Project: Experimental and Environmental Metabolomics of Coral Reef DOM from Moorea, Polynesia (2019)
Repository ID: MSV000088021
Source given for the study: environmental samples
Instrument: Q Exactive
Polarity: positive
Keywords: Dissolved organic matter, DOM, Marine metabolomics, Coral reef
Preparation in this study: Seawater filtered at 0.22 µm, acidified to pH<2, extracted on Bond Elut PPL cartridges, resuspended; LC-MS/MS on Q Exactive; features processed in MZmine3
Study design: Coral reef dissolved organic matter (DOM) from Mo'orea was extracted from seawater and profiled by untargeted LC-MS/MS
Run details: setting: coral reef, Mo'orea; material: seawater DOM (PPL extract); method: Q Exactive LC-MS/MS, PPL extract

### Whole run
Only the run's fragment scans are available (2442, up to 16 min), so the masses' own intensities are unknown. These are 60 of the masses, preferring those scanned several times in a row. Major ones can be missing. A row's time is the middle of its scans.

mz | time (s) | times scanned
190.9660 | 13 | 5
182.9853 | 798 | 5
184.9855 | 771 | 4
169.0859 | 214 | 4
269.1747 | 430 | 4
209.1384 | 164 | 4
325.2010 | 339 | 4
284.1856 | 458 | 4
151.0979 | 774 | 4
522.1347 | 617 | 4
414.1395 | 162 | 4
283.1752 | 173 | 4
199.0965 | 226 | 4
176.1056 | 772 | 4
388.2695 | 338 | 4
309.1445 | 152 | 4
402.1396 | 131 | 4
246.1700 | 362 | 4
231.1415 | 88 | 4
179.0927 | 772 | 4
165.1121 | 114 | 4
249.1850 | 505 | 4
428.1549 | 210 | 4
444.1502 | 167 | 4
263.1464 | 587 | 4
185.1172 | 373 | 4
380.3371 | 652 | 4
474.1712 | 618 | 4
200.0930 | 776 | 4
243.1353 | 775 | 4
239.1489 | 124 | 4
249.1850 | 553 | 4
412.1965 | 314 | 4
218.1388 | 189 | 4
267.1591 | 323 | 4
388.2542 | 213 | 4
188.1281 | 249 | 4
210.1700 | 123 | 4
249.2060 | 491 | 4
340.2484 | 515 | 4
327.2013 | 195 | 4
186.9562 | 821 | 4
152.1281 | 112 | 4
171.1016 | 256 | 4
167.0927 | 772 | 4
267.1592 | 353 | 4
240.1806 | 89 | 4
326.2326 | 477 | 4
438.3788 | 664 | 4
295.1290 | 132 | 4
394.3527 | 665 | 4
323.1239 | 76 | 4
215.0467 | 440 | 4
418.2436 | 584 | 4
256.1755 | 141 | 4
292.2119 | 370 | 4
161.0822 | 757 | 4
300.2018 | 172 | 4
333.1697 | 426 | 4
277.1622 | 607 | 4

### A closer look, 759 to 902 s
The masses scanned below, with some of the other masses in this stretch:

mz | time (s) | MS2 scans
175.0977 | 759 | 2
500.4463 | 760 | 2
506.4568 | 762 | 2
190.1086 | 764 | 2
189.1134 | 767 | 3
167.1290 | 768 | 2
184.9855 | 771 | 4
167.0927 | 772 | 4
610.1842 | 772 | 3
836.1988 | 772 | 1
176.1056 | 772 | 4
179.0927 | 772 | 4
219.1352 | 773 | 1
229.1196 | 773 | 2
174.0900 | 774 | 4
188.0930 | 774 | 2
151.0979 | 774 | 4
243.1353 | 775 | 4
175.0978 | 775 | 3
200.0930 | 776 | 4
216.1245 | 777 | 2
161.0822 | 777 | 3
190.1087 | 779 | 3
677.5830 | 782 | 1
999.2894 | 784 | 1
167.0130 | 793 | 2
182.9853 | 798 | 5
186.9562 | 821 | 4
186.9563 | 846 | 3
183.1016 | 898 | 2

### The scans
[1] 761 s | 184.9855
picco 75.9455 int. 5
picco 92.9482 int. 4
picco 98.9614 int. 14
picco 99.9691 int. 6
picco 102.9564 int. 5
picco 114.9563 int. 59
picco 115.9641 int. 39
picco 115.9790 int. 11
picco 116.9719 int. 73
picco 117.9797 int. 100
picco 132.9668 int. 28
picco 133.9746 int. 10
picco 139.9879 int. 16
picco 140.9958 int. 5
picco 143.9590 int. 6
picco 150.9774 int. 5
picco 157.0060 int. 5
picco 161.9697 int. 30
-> Reads as inorganic or metal-containing ion.

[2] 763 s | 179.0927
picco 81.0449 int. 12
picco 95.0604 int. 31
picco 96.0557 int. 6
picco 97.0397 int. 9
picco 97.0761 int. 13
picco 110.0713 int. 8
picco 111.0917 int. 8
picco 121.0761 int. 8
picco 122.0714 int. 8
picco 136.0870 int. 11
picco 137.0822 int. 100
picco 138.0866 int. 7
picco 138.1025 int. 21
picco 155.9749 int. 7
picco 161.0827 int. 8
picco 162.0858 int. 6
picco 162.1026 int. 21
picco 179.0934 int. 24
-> Ion C8H11N4O+, likely [M+H]+ of C8H10N4O; structure open.
Assigned peaks: 81.0449: C4H5N2+ loss of C4H6N2O; 95.0604: C5H7N2+ loss of C3H4N2O; 96.0557: C4H6N3+ loss of C4H5NO; 97.0397: C4H5N2O+ loss of C4H6N2; 97.0761: C5H9N2+ loss of C3H2N2O; 110.0713: C5H8N3+ loss of C3H3NO; 111.0917: C6H11N2+ loss of C2N2O; 121.0761: C7H9N2+ loss of CH2N2O; 122.0714: C6H8N3+ loss of C2H3NO; 136.0870: C7H10N3+ loss of HNCO; 137.0822: C6H9N4+ loss of C2H2O; 161.0827: C8H9N4+ loss of H2O; 179.0934: precursor

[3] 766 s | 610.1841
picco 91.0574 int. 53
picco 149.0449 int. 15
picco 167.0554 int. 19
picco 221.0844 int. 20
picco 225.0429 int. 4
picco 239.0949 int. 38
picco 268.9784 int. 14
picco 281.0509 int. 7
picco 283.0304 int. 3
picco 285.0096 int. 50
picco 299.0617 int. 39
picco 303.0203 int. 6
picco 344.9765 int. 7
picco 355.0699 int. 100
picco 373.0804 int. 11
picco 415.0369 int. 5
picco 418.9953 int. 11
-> Reads as siloxane background ion.

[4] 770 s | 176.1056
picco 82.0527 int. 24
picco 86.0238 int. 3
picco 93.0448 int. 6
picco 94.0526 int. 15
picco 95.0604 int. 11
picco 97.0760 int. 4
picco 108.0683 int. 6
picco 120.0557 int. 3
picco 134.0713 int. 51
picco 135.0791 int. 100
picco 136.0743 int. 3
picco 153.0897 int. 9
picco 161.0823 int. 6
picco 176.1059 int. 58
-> By mass alone: 161.0823 C8H9N4+, 134.0713 C7H8N3+. No formula scored well. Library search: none.

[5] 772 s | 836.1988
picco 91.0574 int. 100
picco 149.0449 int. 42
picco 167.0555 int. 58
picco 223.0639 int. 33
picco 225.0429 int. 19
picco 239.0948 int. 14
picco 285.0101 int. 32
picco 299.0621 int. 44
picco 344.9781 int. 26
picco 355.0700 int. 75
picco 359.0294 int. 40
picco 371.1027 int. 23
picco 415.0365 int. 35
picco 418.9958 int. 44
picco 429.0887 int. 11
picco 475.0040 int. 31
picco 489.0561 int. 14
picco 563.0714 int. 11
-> Reads as siloxane background ion.

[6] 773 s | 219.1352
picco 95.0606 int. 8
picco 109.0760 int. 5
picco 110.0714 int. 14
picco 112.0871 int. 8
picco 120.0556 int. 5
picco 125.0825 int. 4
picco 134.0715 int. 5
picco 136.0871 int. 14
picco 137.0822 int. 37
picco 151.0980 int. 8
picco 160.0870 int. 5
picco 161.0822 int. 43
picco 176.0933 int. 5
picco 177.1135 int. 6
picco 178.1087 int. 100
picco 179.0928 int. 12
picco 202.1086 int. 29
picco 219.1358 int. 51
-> Ion formula C10H15N6+; adduct and structure open.
Assigned peaks: 95.0606: C5H7N2+ loss of C5H8N4; 109.0760: C6H9N2+ loss of C4H6N4; 110.0714: C5H8N3+ loss of C5H7N3; 112.0871: C5H10N3+ loss of C5H5N3; 120.0556: C6H6N3+ loss of C4H9N3; 125.0825: C5H9N4+ loss of C5H6N2; 134.0715: C7H8N3+ loss of C3H7N3; 136.0871: C7H10N3+ loss of C3H5N3; 137.0822: C6H9N4+ loss of C4H6N2; 151.0980: C7H11N4+ loss of C3H4N2; 160.0870: C9H10N3+ loss of CH5N3; 161.0822: C8H9N4+ loss of C2H6N2; 176.0933: C8H10N5+ loss of C2H5N; 178.1087: C8H12N5+ loss of C2H3N; 202.1086: C10H12N5+ loss of NH3; 219.1358: precursor

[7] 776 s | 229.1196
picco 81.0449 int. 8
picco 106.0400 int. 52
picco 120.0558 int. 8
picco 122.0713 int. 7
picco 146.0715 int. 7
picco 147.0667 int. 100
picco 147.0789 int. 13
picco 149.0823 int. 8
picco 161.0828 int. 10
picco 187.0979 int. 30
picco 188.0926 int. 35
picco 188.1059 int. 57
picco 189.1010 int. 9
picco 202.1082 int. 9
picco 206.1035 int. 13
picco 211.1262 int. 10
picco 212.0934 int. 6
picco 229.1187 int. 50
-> Best ion formula, uncertain: C11H13N6+.
Assigned peaks: 81.0449: C4H5N2+ loss of C7H8N4; 106.0400: C5H4N3+ loss of C6H9N3; 120.0558: C6H6N3+ loss of C5H7N3; 122.0713: C6H8N3+ loss of C5H5N3; 146.0715: C8H8N3+ loss of C3H5N3; 147.0667: C7H7N4+ loss of C4H6N2; 147.0789: C8H9N3+•; 149.0823: C7H9N4+ loss of C4H4N2; 161.0828: C8H9N4+ loss of C3H4N2; 187.0979: C10H11N4+ loss of CH2N2; 188.0926: C9H10N5+ loss of C2H3N; 188.1059: C10H12N4+•; 202.1082: C10H12N5+ loss of HCN; 212.0934: C11H10N5+ loss of NH3; 229.1187: precursor

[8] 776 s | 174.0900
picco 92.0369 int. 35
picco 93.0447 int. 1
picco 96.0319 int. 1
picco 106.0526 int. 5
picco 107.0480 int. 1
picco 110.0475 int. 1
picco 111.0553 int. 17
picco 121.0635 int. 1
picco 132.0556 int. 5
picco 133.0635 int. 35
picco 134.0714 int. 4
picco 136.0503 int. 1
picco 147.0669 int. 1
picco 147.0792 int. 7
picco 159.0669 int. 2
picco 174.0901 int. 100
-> Mass differences fit HCN to 147.0792. By mass alone: 134.0714 C7H8N3+, 132.0556 C7H6N3+. No formula scored well. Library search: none.

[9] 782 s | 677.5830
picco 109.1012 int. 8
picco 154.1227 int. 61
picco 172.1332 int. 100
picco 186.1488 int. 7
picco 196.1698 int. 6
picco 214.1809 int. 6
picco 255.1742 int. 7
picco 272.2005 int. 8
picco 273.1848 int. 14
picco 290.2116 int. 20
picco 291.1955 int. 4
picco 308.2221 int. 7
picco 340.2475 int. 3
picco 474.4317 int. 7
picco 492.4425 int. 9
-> Candidate ion formulas, none certain: C41H77N2O5+ 0.76. Assuming C41H77N2O5+: peaks explained: 492.4425 C31H58NO3+, 474.4317 C31H56NO2+, 308.2221 C18H30NO3+, 290.2116 C18H28NO2+, 273.1848 C18H25O2+, 272.2005 C18H26NO+, 255.1742 C18H23O+, 214.1809 C12H24NO2+, 196.1698 C12H22NO+, 186.1488 C10H20NO2+, 172.1332 C9H18NO2+, 154.1227 C9H16NO+, 109.1012 C8H13+. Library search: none.

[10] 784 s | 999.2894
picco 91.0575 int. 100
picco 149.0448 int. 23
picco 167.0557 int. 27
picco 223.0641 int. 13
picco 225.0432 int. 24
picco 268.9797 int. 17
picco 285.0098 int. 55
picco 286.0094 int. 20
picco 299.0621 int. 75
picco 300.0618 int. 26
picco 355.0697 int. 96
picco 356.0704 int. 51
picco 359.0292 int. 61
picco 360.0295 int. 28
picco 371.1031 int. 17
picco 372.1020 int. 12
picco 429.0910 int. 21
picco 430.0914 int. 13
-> Reads as siloxane background ion.

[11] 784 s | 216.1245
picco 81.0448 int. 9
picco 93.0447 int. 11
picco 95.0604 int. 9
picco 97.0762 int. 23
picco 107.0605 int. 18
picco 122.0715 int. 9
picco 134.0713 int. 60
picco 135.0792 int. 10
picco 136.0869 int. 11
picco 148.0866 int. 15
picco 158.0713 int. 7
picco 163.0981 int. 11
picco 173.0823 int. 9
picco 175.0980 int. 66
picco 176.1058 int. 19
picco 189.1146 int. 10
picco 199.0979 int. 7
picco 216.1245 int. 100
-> Ion formula C11H14N5+; adduct and structure open.
Assigned peaks: 81.0448: C4H5N2+ loss of C7H9N3; 93.0447: C5H5N2+ loss of C6H9N3; 95.0604: C5H7N2+ loss of C6H7N3; 97.0762: C5H9N2+ loss of C6H5N3; 107.0605: C6H7N2+ loss of C5H7N3; 122.0715: C6H8N3+ loss of C5H6N2; 134.0713: C7H8N3+ loss of C4H6N2; 135.0792: C7H9N3+•; 136.0869: C7H10N3+ loss of C4H4N2; 148.0866: C8H10N3+ loss of C3H4N2; 158.0713: C9H8N3+ loss of C2H6N2; 163.0981: C8H11N4+ loss of C3H3N; 173.0823: C9H9N4+ loss of C2H5N; 175.0980: C9H11N4+ loss of C2H3N; 176.1058: C9H12N4+•; 199.0979: C11H11N4+ loss of NH3; 216.1245: precursor

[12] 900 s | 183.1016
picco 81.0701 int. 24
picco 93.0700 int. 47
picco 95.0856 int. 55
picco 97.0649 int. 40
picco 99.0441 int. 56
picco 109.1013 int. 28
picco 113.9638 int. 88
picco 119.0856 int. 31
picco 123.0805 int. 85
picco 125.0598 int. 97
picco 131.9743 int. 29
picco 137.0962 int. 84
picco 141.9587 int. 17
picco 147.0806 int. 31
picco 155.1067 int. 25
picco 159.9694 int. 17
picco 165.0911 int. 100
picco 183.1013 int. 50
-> Ion C10H15O3+, likely [M+H]+ of C10H14O3; structure open.
Assigned peaks: 81.0701: C6H9+ loss of C4H6O3; 93.0700: C7H9+ loss of C3H6O3; 95.0856: C7H11+ loss of C3H4O3; 97.0649: C6H9O+ loss of C4H6O2; 99.0441: C5H7O2+ loss of C5H8O; 109.1013: C8H13+ loss of C2H2O3; 119.0856: C9H11+ loss of CH2O2 + H2O; 123.0805: C8H11O+ loss of C2H4O2; 125.0598: C7H9O2+ loss of C3H6O; 137.0962: C9H13O+ loss of CH2O2; 147.0806: C10H11O+ loss of 2 H2O; 155.1067: C9H15O2+ loss of CO; 165.0911: C10H13O2+ loss of H2O; 183.1013: precursor

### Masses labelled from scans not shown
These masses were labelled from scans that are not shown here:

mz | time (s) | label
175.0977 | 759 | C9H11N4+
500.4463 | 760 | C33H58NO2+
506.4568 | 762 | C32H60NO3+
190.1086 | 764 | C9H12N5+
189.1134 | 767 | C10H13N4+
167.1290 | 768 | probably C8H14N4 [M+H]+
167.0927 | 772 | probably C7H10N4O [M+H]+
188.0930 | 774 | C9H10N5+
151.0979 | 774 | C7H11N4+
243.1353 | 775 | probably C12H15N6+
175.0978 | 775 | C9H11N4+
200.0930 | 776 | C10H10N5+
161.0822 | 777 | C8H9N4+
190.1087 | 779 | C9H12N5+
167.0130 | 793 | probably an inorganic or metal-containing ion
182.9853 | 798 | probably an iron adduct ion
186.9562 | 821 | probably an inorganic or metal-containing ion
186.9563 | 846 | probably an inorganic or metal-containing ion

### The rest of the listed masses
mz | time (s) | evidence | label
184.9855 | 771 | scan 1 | probably an inorganic or metal-containing ion
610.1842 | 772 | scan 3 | probably a siloxane background ion
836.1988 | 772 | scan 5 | probably a siloxane background ion
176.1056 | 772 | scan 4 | no label
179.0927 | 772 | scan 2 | probably C8H10N4O [M+H]+
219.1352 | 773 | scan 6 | C10H15N6+
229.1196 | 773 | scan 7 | tentatively C11H13N6+
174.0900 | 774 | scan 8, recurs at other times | no label (perhaps background, or a peak's tail)
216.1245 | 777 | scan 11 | C11H14N5+
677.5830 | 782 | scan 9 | no label
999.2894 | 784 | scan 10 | probably a siloxane background ion
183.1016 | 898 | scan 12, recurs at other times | probably C10H14O3 [M+H]+ (perhaps background, or a peak's tail)